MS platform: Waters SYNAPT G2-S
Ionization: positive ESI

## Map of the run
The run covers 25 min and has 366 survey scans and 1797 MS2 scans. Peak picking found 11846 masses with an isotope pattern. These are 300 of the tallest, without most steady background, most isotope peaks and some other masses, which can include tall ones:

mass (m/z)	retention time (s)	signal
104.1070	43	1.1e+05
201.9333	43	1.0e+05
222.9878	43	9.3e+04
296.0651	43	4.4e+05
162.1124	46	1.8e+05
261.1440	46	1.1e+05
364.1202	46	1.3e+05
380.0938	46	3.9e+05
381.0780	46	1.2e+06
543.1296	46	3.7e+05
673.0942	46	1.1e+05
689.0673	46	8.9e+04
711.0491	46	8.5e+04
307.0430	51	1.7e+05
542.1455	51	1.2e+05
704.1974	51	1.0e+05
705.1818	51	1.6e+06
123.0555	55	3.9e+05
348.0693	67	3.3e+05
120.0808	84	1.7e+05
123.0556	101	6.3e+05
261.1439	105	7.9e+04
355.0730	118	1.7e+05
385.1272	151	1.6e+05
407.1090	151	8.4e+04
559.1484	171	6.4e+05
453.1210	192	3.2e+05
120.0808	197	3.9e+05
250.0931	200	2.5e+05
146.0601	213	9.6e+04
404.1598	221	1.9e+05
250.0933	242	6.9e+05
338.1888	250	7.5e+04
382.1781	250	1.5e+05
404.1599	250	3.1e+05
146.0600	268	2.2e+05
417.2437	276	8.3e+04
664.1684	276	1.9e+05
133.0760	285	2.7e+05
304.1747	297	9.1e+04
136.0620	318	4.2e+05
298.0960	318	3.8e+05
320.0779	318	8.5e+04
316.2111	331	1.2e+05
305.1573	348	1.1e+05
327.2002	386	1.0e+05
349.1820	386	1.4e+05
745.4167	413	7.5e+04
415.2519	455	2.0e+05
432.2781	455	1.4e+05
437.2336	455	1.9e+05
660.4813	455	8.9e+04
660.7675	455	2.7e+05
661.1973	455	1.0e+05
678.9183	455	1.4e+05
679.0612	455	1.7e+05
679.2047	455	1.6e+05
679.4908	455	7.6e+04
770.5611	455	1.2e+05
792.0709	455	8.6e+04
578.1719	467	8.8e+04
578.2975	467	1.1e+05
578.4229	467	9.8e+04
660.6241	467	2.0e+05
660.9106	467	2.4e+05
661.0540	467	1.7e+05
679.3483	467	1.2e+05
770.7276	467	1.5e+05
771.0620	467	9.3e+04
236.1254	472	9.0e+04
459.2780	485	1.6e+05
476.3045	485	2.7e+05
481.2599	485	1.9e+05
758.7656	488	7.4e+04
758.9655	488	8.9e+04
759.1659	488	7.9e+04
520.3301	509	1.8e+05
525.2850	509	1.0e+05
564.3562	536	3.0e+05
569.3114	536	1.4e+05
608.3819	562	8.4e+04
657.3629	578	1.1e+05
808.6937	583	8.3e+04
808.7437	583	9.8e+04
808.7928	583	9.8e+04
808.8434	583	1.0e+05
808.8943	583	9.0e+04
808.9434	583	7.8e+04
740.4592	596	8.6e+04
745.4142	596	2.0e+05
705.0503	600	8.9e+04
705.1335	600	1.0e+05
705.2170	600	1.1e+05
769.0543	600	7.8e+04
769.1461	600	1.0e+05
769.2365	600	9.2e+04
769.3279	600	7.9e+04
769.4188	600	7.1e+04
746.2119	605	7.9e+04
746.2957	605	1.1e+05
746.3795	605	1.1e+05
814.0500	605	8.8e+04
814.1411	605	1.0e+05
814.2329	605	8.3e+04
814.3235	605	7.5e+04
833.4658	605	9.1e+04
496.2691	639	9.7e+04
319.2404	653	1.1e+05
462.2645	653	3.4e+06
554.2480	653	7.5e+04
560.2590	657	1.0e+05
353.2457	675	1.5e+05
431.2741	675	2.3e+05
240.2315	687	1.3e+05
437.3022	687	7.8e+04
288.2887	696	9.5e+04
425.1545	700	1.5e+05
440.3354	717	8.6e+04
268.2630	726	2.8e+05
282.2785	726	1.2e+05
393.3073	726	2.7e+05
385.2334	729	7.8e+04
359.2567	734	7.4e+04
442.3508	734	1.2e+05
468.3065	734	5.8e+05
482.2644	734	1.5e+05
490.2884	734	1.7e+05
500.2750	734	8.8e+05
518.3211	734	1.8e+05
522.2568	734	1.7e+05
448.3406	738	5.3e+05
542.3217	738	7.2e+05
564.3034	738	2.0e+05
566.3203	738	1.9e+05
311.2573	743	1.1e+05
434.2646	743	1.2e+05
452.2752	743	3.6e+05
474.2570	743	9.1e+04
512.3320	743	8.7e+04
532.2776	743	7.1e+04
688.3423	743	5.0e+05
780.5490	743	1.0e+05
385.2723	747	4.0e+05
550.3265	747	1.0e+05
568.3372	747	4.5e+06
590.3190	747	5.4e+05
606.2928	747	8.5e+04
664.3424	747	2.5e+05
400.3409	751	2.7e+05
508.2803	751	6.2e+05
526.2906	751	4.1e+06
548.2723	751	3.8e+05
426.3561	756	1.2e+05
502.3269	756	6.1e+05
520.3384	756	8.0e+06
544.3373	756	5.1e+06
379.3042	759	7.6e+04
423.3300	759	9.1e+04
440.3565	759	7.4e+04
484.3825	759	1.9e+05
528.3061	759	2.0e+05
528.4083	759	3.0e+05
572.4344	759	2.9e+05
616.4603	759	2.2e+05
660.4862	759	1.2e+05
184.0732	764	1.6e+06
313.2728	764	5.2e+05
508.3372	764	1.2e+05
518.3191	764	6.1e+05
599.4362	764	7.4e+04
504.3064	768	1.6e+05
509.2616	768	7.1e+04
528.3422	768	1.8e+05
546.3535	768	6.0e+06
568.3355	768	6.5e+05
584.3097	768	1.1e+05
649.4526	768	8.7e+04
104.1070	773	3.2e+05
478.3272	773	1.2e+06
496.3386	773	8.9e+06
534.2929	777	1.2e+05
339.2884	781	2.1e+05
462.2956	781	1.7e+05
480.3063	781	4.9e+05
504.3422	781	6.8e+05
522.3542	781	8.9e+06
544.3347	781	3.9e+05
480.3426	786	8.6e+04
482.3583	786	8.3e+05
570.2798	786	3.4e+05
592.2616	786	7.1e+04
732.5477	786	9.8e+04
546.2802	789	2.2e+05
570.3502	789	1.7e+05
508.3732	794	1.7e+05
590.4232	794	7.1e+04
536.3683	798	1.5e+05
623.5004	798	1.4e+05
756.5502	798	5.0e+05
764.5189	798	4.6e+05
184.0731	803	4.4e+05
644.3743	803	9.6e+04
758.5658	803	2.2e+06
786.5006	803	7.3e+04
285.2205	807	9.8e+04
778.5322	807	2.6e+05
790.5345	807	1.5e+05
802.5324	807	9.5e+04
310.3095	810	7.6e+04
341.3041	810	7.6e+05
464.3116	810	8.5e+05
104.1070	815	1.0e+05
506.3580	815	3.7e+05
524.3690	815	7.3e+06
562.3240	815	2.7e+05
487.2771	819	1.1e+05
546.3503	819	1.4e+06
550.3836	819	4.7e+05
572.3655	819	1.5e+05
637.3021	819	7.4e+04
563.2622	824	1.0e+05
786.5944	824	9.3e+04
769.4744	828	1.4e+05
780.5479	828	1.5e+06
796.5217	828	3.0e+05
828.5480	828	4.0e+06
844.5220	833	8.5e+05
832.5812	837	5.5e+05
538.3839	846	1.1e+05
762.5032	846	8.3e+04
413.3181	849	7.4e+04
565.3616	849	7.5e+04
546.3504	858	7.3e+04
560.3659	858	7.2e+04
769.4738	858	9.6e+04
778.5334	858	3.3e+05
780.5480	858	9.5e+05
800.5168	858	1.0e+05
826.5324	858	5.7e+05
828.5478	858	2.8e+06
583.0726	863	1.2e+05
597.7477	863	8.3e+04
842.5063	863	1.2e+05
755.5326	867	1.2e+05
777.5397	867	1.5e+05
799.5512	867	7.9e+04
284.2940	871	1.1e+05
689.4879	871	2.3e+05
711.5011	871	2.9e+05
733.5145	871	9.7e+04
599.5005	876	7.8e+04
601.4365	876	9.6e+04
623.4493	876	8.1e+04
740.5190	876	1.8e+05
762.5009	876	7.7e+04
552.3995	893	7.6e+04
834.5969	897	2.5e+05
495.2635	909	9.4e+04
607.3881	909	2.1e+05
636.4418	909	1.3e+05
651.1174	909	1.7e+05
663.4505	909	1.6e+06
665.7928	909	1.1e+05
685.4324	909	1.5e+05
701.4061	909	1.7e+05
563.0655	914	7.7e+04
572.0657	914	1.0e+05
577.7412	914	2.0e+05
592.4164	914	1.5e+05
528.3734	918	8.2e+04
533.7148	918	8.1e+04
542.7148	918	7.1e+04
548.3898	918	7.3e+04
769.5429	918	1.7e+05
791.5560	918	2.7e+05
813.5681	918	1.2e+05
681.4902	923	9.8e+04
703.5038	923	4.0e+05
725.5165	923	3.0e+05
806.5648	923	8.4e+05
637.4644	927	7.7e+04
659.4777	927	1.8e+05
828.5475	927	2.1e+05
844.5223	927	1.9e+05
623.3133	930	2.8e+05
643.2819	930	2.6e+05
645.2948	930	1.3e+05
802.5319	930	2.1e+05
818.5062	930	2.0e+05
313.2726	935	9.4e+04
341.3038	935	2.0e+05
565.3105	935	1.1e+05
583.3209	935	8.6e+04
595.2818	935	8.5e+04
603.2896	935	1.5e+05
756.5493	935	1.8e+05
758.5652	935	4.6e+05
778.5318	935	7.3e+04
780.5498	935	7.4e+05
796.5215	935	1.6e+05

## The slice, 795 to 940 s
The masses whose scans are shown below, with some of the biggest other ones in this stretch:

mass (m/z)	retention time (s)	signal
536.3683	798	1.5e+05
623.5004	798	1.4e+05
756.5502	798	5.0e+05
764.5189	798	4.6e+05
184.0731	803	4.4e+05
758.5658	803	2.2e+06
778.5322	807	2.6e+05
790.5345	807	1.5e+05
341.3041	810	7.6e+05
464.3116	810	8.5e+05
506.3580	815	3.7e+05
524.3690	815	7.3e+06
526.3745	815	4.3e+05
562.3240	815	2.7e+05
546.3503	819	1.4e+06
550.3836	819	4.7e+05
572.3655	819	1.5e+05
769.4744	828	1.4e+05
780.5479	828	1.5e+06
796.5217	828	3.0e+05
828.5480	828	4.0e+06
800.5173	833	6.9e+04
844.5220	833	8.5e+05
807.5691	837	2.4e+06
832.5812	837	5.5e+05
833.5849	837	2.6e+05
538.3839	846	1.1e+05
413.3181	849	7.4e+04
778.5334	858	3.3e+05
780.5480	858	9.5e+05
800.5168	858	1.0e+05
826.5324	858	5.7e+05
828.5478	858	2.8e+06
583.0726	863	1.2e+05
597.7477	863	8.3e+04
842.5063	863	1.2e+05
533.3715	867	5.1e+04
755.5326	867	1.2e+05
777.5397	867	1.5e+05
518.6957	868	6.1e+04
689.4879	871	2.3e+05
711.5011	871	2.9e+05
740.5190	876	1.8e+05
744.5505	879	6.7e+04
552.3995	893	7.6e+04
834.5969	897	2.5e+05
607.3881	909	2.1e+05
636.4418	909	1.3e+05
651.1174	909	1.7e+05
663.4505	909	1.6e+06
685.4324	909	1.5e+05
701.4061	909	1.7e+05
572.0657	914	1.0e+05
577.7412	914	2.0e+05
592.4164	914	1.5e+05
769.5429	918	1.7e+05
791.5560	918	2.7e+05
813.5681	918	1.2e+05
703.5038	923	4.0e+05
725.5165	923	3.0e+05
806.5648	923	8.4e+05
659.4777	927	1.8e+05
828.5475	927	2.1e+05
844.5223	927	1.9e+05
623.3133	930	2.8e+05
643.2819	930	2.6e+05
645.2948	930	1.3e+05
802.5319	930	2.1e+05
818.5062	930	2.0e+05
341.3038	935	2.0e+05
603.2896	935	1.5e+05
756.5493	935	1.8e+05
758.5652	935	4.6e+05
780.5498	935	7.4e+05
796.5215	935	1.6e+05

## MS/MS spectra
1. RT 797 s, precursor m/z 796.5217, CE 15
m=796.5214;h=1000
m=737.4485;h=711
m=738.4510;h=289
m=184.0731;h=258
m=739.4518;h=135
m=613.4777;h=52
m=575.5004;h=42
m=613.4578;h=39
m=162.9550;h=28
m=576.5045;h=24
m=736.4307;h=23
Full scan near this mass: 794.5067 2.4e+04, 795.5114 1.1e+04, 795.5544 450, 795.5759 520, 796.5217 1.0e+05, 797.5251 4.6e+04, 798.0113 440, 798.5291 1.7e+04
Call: Likely the lipid PC 34:2 (C42H80NO8P, [M+K]+). Another ion of the same compound would help confirm this. Confidence 0.87.
Assigned peaks:
  162.9550 C2H5KO4P+
  575.5004 C37H67O4+
  737.4485 C39H71KO8P+
  796.5214 C42H80KNO8P+ precursor

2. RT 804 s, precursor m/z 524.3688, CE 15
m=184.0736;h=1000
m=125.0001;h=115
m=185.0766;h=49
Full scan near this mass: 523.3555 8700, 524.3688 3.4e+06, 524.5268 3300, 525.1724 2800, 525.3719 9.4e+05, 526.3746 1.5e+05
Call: Composition C26H55NO7P+; not identified further. Confidence 1.00. Likely class: Glycerophospholipids.
Assigned peaks:
  125.0001 C2H6O4P+
  184.0736 C5H15NO4P+

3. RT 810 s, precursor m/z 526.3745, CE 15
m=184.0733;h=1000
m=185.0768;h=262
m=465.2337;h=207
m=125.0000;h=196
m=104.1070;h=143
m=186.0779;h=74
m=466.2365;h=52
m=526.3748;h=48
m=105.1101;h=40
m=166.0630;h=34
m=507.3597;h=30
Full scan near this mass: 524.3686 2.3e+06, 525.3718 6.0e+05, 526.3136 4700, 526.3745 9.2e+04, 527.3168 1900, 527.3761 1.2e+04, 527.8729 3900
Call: Tentative composition C26H55NO7P+. The selected precursor is its M+2 isotope peak. Confidence 0.69.

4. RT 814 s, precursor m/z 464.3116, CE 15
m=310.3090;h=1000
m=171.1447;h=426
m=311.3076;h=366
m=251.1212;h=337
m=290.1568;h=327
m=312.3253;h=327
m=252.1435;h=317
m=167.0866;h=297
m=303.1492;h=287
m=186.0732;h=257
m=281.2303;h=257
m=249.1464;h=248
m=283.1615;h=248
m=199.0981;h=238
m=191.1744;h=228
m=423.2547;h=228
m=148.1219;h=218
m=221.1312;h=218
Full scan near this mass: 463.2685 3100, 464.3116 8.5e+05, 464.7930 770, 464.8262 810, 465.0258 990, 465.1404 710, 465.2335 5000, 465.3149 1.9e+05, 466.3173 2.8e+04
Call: Tentative composition C23H47NO6P+.

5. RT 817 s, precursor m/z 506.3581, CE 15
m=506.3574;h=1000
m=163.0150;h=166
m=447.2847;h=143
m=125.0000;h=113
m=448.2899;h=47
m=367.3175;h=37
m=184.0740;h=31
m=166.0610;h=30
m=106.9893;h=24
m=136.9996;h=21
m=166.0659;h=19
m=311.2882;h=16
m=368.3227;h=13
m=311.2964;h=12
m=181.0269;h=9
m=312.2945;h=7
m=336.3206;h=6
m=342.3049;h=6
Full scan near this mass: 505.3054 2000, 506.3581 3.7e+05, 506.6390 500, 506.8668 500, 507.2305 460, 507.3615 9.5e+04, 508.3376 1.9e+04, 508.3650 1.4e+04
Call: This mass peaks at the same time as that of scan 2, and the two masses fit one molecule, C26H54NO7P, as [M+H]+ there and [M+H-H2O]+ here. Going by this scan only: [M+H]+ of C26H52NO6P. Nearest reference: LPC O-18:2; the fit is partial. Double-bond position and branching are not determined. Compound class: ether lysophosphatidylcholine.
Assigned peaks:
  125.0000 C2H6O4P+
  163.0150 C5H8O4P+
  181.0269 C5H10O5P+
  184.0740 C5H15NO4P+
  447.2847 C23H44O6P+
  506.3574 C26H53NO6P+ precursor

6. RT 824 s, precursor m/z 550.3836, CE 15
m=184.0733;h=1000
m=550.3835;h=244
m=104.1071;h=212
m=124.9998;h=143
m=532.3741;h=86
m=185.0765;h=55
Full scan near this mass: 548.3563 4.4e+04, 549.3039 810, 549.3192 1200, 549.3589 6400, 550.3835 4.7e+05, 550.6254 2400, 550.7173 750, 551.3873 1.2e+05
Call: LPC 20:1, C28H56NO7P, [M+H]+; lysophosphatidylcholine by its class-specific fragments.
Assigned peaks:
  104.1071 C5H14NO+
  124.9998 C2H6O4P+
  184.0733 C5H15NO4P+
  532.3741 C28H55NO6P+
  550.3835 C28H57NO7P+ precursor

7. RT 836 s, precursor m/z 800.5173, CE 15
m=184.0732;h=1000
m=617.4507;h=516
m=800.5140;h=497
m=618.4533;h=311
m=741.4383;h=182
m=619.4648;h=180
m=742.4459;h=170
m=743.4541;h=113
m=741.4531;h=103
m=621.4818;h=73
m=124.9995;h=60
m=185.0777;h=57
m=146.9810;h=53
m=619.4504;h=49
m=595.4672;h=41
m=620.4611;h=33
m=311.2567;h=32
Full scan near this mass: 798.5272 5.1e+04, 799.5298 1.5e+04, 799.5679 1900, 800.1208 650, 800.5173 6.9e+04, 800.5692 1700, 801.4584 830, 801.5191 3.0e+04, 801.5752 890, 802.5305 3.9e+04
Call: Composition C44H76NNaO8P+; not identified further. Confidence 0.98. Likely class: Glycerophospholipids.
Assigned peaks:
  146.9810 C2H5NaO4P+
  742.4459 C40H66NNaO8P+
  743.4541 C40H67NNaO8P+•
  800.5140 C44H76NNaO8P+ precursor

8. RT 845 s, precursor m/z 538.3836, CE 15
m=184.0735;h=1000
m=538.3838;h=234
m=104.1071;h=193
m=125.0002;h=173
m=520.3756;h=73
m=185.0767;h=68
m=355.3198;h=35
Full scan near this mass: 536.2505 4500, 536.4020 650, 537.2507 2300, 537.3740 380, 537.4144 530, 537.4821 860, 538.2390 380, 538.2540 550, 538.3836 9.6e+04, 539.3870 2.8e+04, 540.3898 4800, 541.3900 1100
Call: LPC 19:0, C27H56NO7P, [M+H]+; lysophosphatidylcholine by its class-specific fragments. The spectrum gives chain length, not branching or attachment site.
Assigned peaks:
  104.1071 C5H14NO+
  125.0002 C2H6O4P+
  184.0735 C5H15NO4P+
  520.3756 C27H55NO6P+
  538.3838 C27H57NO7P+ precursor

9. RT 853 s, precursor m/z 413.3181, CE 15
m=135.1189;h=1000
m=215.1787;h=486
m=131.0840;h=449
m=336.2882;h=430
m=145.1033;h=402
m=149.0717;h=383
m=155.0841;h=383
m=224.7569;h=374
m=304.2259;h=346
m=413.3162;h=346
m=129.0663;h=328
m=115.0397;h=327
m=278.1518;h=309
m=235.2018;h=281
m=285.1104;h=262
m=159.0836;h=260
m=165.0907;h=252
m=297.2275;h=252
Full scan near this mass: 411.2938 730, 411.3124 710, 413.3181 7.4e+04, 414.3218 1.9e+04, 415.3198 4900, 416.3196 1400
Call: Tentative composition C23H45N2O2S+. A better scan would help confirm this.

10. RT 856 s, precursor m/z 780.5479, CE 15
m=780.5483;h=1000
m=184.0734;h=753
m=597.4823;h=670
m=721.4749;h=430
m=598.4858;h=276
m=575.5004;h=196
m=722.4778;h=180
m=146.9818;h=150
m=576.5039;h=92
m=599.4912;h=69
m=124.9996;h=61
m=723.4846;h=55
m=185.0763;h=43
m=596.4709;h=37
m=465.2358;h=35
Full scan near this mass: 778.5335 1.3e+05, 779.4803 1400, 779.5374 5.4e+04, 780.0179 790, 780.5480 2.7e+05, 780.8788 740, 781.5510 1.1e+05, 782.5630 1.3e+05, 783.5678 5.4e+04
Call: Tentative composition C42H80NNaO8P+. Confidence 0.62. Likely class: Glycerophospholipids.
Assigned peaks:
  146.9818 C2H5NaO4P+
  465.2358 C23H39NaO6P+
  721.4749 C39H71NaO8P+
  780.5483 C42H80NNaO8P+ precursor

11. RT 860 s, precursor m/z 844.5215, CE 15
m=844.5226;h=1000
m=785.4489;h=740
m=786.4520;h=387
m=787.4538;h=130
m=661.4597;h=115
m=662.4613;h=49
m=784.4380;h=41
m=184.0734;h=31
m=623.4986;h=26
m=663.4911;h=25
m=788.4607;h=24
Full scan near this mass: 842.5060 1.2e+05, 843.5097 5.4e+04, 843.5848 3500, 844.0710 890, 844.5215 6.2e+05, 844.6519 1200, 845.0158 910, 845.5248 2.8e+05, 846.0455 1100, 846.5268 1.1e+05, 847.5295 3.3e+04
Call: Likely the lipid PC 38:6 (C46H80NO8P, [M+K]+). Another ion of the same compound would help confirm this. Confidence 0.79.
Assigned peaks:
  785.4489 C43H71KO8P+
  844.5226 C46H80KNO8P+ precursor

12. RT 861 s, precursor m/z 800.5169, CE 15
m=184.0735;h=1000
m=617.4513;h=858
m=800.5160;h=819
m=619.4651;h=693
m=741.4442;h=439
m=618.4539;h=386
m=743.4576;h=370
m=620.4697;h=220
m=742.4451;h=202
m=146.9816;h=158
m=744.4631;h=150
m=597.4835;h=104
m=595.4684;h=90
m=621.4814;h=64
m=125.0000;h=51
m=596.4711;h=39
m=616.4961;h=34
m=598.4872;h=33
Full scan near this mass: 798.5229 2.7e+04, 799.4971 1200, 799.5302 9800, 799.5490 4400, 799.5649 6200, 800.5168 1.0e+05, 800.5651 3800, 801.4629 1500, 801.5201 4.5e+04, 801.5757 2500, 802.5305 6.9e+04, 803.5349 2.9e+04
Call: Composition C44H76NNaO8P+; not identified further. Confidence 0.98. Likely class: Glycerophospholipids.
Assigned peaks:
  146.9816 C2H5NaO4P+
  741.4442 C41H67NaO8P+
  800.5160 C44H76NNaO8P+ precursor

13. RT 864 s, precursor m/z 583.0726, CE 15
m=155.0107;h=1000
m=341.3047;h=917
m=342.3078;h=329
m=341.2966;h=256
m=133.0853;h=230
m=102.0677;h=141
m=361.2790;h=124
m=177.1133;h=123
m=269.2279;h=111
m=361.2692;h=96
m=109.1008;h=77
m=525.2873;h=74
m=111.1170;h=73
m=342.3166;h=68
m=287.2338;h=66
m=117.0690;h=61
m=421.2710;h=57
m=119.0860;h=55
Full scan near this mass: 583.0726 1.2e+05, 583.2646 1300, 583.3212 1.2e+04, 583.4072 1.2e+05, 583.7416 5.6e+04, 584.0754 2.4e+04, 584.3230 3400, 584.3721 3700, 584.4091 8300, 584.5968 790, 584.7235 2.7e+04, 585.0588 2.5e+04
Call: Small ions: 119.0860 C9H11+, 111.1170 C8H15+, 109.1008 C8H13+. The spectrum may be mixed.

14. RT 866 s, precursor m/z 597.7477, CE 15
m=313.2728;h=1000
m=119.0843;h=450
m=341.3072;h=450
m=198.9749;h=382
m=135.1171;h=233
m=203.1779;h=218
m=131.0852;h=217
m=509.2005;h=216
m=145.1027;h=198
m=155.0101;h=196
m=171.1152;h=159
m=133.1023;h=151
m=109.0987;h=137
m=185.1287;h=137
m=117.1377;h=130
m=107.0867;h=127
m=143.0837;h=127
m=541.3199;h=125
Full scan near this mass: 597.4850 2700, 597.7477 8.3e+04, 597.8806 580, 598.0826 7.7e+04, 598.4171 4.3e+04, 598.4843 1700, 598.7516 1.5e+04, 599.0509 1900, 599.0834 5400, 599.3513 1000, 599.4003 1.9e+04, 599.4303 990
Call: Small ions: 135.1171 C10H15+, 131.0852 C10H11+. The spectrum may be mixed.

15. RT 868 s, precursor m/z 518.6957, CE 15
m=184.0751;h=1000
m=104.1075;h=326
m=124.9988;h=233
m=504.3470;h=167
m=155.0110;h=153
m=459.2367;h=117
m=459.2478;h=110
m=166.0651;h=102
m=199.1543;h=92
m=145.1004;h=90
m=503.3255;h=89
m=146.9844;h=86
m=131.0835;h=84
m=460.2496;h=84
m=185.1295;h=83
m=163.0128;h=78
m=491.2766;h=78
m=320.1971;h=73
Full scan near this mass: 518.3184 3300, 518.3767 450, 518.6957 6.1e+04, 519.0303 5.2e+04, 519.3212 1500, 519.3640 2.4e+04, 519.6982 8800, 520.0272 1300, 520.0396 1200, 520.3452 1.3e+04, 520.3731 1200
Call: Small ions: 145.1004 C11H13+, 104.1075 C5H14NO+. The spectrum may be mixed.

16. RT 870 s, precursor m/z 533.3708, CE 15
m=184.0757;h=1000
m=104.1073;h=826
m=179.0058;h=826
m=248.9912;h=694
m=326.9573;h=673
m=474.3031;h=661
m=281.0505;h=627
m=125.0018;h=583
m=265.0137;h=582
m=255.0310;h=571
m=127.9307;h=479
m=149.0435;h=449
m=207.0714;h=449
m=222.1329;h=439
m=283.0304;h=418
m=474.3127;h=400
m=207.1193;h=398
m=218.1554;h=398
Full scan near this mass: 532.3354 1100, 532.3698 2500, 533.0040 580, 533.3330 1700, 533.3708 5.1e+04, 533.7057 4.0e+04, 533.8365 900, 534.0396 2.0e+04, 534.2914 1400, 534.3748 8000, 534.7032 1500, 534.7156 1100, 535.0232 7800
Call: Reads as siloxane background ion. A better scan would help confirm this. Confidence 0.93. The spectrum may be mixed.

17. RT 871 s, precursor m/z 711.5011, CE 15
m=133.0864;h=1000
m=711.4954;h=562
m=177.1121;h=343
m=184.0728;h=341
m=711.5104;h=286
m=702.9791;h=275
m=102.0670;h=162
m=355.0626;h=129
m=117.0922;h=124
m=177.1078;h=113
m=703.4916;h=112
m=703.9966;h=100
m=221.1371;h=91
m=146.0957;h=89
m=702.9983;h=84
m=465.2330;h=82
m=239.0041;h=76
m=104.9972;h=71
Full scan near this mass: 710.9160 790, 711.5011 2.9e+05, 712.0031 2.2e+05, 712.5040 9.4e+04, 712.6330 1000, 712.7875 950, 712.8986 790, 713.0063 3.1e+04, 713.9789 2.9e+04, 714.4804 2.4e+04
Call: Reads as multiply charged ion. Another ion of the same compound would help confirm this. Confidence 0.90.

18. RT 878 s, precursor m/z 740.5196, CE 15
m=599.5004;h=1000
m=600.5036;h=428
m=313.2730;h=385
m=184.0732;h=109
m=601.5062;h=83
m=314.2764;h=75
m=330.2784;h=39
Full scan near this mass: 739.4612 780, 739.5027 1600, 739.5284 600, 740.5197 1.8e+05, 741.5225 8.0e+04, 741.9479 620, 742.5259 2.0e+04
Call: Composition C41H75NO8P+; not identified further. Confidence 1.00. Likely class: Glycerophospholipids.
Assigned peaks:
  184.0732 C5H15NO4P+
  313.2730 C19H37O3+
  599.5004 C39H67O4+

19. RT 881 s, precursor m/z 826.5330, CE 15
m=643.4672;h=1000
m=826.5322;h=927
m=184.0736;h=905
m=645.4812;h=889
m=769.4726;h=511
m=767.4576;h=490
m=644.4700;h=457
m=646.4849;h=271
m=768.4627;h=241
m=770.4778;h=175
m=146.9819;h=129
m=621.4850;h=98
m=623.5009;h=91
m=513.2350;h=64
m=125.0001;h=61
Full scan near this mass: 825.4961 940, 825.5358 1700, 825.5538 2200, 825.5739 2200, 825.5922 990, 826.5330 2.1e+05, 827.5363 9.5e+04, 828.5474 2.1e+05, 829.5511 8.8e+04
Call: Composition C46H78NNaO8P+; not identified further. Confidence 0.90. Likely class: Glycerophospholipids. Another ion of the same compound would help confirm this.
Assigned peaks:
  146.9819 C2H5NaO4P+
  513.2350 C27H39NaO6P+
  826.5322 C46H78NNaO8P+ precursor

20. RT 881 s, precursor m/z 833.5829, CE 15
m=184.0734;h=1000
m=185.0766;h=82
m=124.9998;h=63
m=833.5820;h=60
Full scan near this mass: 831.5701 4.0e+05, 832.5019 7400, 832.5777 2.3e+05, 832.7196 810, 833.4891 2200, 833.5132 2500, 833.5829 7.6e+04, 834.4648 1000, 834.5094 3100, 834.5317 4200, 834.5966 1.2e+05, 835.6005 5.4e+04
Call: [M+H]+ of PC 40:7, C48H82NO8P. The selected precursor is its M+1 isotope peak. Confidence 0.91.

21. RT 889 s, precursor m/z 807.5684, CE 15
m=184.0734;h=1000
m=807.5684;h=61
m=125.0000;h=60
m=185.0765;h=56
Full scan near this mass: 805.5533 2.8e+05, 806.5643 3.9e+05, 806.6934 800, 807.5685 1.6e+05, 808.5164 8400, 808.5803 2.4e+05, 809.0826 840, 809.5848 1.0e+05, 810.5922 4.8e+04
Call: Likely the lipid PC 38:6 (C46H80NO8P, [M+H]+). The selected precursor is its M+1 isotope peak. Confidence 0.88.

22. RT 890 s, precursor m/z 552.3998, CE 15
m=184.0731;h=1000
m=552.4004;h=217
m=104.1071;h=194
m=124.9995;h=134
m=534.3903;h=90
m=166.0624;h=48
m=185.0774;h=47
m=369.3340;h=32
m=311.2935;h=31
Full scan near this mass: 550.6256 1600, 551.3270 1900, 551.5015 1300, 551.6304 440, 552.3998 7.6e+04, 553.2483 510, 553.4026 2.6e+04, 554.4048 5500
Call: Lipid: LPC 20:0 (C28H58NO7P, [M+H]+).
Assigned peaks:
  104.1071 C5H14NO+
  124.9995 C2H6O4P+
  166.0624 C5H13NO3P+
  184.0731 C5H15NO4P+
  534.3903 C28H57NO6P+
  552.4004 C28H59NO7P+ precursor

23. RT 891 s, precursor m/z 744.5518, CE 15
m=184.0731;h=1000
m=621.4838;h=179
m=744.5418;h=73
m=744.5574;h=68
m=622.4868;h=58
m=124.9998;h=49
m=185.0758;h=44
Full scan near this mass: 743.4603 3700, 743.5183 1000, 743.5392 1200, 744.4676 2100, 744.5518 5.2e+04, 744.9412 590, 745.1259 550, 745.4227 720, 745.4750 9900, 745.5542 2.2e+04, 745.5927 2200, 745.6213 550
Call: Composition C41H79NO8P+; not identified further. Confidence 1.00. Likely class: Glycerophospholipids.
Assigned peaks:
  124.9998 C2H6O4P+
  184.0731 C5H15NO4P+
  621.4838 C34H70O7P+
  744.5574 C41H79NO8P+ precursor

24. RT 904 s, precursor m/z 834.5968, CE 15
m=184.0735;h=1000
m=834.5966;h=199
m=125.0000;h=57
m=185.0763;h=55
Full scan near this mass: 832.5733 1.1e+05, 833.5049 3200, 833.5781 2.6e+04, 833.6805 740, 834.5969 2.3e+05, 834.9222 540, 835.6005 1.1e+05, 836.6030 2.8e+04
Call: [M+H]+ of PC 40:6, C48H84NO8P. Confidence 0.98.
Assigned peaks:
  125.0000 C2H6O4P+
  184.0735 C5H15NO4P+
  834.5966 C48H85NO8P+ precursor

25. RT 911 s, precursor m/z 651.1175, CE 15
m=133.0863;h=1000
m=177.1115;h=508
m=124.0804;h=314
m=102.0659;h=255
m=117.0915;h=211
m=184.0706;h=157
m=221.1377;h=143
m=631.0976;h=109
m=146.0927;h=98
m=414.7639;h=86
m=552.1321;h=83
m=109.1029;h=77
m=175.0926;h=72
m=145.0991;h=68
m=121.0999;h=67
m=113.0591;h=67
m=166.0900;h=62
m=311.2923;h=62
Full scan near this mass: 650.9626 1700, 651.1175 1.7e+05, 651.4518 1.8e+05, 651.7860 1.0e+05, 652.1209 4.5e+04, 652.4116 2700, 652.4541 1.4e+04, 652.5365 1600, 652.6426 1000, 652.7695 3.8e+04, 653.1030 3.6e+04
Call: Small ions: 133.0863 C6H13O3+, 117.0915 C6H13O2+, 102.0659 C3H8N3O+. The spectrum may be mixed.

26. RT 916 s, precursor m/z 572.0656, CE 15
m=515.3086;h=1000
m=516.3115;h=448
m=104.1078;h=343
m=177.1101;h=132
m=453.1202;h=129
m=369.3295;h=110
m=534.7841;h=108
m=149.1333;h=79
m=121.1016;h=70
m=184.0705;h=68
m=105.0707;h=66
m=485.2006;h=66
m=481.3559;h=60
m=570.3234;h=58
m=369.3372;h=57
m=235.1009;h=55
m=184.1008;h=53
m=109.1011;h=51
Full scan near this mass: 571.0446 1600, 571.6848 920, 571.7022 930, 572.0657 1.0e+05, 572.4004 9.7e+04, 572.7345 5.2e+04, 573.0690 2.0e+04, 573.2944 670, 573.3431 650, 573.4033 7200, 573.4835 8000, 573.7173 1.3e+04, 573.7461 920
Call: Small ions: 149.1333 C11H17+, 121.1016 C9H13+, 109.1011 C8H13+, 105.0707 C8H9+, 104.1078 C5H14NO+. The spectrum may be mixed.

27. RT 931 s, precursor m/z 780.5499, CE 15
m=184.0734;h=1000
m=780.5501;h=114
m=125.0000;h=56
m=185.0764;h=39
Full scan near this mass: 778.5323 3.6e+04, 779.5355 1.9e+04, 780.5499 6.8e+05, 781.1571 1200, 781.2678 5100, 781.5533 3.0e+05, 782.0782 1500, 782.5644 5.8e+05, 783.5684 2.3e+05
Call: Composition C42H80NNaO8P+; not identified further. Confidence 0.92. Likely class: Glycerophospholipids. Another ion of the same compound would help confirm this.

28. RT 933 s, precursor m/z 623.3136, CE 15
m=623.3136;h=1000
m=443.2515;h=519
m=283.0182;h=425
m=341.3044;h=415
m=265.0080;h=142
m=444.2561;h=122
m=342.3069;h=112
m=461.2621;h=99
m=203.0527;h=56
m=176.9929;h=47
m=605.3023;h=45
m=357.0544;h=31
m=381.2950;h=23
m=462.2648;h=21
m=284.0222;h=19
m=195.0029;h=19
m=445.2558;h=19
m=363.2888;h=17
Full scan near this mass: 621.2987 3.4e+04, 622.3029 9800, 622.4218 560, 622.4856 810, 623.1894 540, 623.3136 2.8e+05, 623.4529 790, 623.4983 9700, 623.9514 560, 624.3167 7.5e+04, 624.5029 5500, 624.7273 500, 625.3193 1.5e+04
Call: [M+Na]+ of LPI 18:0, C27H53O12P. Confidence 0.92.
Assigned peaks:
  176.9929 C3H7NaO5P+
  203.0527 C6H12NaO6+
  265.0080 C6H11NaO8P+
  283.0182 C6H13NaO9P+
  341.3044 C21H41O3+
  357.0544 C9H19NaO11P+
  443.2515 C21H41NaO6P+
  461.2621 C21H43NaO7P+
  623.3136 C27H53NaO12P+ precursor

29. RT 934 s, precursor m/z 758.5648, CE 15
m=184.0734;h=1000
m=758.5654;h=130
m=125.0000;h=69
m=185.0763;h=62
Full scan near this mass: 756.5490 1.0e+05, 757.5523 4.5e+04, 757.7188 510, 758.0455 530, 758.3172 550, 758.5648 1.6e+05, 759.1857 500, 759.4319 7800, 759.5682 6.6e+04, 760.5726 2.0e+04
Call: Appears at about the same time as scan 27, and together they fit one molecule, C42H80NO8P, as [M+Na]+ there and [M+H]+ here. [M+H]+ of PC 34:2, C42H80NO8P. Confidence 0.97.
Assigned peaks:
  125.0000 C2H6O4P+
  184.0734 C5H15NO4P+
  758.5654 C42H81NO8P+ precursor

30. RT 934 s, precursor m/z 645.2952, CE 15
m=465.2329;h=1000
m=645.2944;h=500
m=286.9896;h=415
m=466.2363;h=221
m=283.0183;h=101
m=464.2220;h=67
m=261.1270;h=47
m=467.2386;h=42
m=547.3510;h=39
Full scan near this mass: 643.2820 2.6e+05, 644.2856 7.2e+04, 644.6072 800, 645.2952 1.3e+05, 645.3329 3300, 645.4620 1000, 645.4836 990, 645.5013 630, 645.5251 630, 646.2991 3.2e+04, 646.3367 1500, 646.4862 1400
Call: Elutes with scan 28, and the two masses fit one molecule, C27H53O12P, as [M+Na]+ there and [M+2Na-H]+ here. Going by this scan only: Losses from the precursor: C6H12O6 to 465.2329.

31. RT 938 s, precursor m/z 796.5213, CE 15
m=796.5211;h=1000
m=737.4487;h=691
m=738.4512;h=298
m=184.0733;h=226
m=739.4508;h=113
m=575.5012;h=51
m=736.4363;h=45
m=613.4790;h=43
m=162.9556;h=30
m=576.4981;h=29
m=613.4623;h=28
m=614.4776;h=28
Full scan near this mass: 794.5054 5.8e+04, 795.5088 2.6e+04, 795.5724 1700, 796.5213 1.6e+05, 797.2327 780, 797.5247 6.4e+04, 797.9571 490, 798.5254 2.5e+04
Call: Appears at about the same time as scan 29, and the two masses fit one molecule, C42H80NO8P, as [M+H]+ there and [M+K]+ here. Likely the lipid PC 34:2 (C42H80NO8P, [M+K]+). Another ion of the same compound would help confirm this. Confidence 0.87.
Assigned peaks:
  162.9556 C2H5KO4P+
  575.5012 C37H67O4+
  576.4981 C36H66NO4+
  737.4487 C39H71KO8P+
  796.5211 C42H80KNO8P+ precursor

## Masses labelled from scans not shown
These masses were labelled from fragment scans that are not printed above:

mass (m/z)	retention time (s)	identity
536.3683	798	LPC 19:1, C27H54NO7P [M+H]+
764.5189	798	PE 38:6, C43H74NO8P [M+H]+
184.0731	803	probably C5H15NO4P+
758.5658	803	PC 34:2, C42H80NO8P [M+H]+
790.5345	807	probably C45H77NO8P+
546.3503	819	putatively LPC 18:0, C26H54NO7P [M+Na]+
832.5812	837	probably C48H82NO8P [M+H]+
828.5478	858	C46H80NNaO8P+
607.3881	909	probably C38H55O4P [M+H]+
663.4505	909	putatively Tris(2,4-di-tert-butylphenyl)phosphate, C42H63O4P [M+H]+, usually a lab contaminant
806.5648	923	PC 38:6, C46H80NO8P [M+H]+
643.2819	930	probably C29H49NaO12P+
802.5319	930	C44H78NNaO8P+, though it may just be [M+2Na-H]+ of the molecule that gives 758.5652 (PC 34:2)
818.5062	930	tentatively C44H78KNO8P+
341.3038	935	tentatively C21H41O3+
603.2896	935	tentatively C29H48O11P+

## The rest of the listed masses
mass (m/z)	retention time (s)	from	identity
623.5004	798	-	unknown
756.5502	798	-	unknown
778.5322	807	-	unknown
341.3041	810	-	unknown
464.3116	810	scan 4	tentatively C23H47NO6P+
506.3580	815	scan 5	tentatively LPC O-18:2 or an isomer, C26H52NO6P [M+H]+
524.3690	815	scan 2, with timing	probably [M+H]+ of the molecule that gives 546.3503 (putatively LPC 18:0)
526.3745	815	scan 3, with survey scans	probably an isotope peak of 524.3690
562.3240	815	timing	probably [M+K]+ of the molecule that gives 546.3503 (putatively LPC 18:0)
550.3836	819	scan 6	LPC 20:1, C28H56NO7P [M+H]+
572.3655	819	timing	probably [M+Na]+ of the molecule that gives 550.3836 (LPC 20:1)
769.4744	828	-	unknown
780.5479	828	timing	probably [M+Na]+ of the molecule that gives 796.5217 (likely PC 34:2)
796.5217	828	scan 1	likely PC 34:2, C42H80NO8P [M+K]+
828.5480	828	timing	probably [M+Na]+ of the molecule that gives 844.5220 (likely PC 38:6)
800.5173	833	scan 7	C44H76NNaO8P+
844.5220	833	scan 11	likely PC 38:6, C46H80NO8P [M+K]+
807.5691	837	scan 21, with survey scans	probably an isotope peak of 806.5662
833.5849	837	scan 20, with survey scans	probably an isotope peak of 832.5812
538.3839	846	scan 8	LPC 19:0, C27H56NO7P [M+H]+
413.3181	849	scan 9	tentatively C23H45N2O2S+
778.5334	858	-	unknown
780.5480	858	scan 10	tentatively C42H80NNaO8P+
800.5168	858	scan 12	C44H76NNaO8P+
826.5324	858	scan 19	probably C46H78NNaO8P+
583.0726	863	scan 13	unknown
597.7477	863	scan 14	unknown
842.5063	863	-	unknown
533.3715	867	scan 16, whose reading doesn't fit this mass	unknown
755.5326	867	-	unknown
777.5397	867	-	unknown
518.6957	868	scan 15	unknown
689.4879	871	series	probably a PEG-type polymer or detergent, in a series 44.026 Da apart in neutral mass
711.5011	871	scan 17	probably a multiply charged ion, in a PEG-type series, so probably a contaminant
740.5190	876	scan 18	C41H75NO8P+
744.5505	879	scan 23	C41H79NO8P+
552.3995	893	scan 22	LPC 20:0, C28H58NO7P [M+H]+
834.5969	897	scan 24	PC 40:6, C48H84NO8P [M+H]+
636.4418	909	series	probably a PEG-type polymer or detergent, in a series 44.026 Da apart in neutral mass
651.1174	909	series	probably a PEG-type polymer or detergent, in a series 44.026 Da apart in neutral mass
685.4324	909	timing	probably [M+Na]+ of the molecule that gives 663.4505 (putatively Tris(2,4-di-tert-butylphenyl)phosphate), usually a lab contaminant
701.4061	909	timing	probably [M+K]+ of the molecule that gives 663.4505 (putatively Tris(2,4-di-tert-butylphenyl)phosphate), usually a lab contaminant
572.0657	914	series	probably a PEG-type polymer or detergent, in a series 44.026 Da apart in neutral mass
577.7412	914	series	probably a PEG-type polymer or detergent, in a series 44.026 Da apart in neutral mass
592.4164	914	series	probably a PEG-type polymer or detergent, in a series 44.026 Da apart in neutral mass
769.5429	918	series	probably a PEG-type polymer or detergent, in a series 44.026 Da apart in neutral mass
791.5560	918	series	probably a PEG-type polymer or detergent, in a series 44.026 Da apart in neutral mass
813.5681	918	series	probably a PEG-type polymer or detergent, in a series 44.026 Da apart in neutral mass
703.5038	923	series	probably a PEG-type polymer or detergent, in a series 44.026 Da apart in neutral mass
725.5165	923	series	probably a PEG-type polymer or detergent, in a series 44.026 Da apart in neutral mass
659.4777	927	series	probably a PEG-type polymer or detergent, in a series 44.026 Da apart in neutral mass
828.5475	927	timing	probably [M+Na]+ of the molecule that gives 806.5648 (PC 38:6)
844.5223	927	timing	probably [M+K]+ of the molecule that gives 806.5648 (PC 38:6)
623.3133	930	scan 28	LPI 18:0, C27H53O12P [M+Na]+
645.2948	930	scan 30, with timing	probably [M+2Na-H]+ of the molecule that gives 623.3133 (LPI 18:0)
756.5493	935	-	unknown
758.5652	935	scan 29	PC 34:2, C42H80NO8P [M+H]+
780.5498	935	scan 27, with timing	probably [M+Na]+ of the molecule that gives 758.5652 (PC 34:2)
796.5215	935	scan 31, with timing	probably [M+K]+ of the molecule that gives 758.5652 (PC 34:2)

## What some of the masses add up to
- At 819 s, 2 masses probably come from one molecule, LPC 20:1 (C28H56NO7P): 550.3836 [M+H]+ and 572.3655 [M+Na]+.
- At 819 s, 3 masses probably come from one molecule, putatively LPC 18:0 (C26H54NO7P): 546.3503 [M+Na]+, 524.3690 [M+H]+ and 562.3240 [M+K]+.
- At 828 s, 2 masses probably come from one molecule, likely PC 34:2 (C42H80NO8P): 796.5217 [M+K]+ and 780.5479 [M+Na]+.
- At 833 s, 2 masses probably come from one molecule, likely PC 38:6 (C46H80NO8P): 844.5220 [M+K]+ and 828.5480 [M+Na]+.
- At 909 s, 3 masses probably come from one molecule, putatively Tris(2,4-di-tert-butylphenyl)phosphate (C42H63O4P), usually a lab contaminant: 663.4505 [M+H]+, 685.4324 [M+Na]+ and 701.4061 [M+K]+.
- At 923 s, 3 masses probably come from one molecule, PC 38:6 (C46H80NO8P): 806.5648 [M+H]+, 828.5475 [M+Na]+ and 844.5223 [M+K]+.
- At 930 s, 2 masses probably come from one molecule, LPI 18:0 (C27H53O12P): 623.3133 [M+Na]+ and 645.2948 [M+2Na-H]+.
- At 935 s, 3 masses probably come from one molecule, PC 34:2 (C42H80NO8P): 758.5652 [M+H]+, 780.5498 [M+Na]+ and 796.5215 [M+K]+.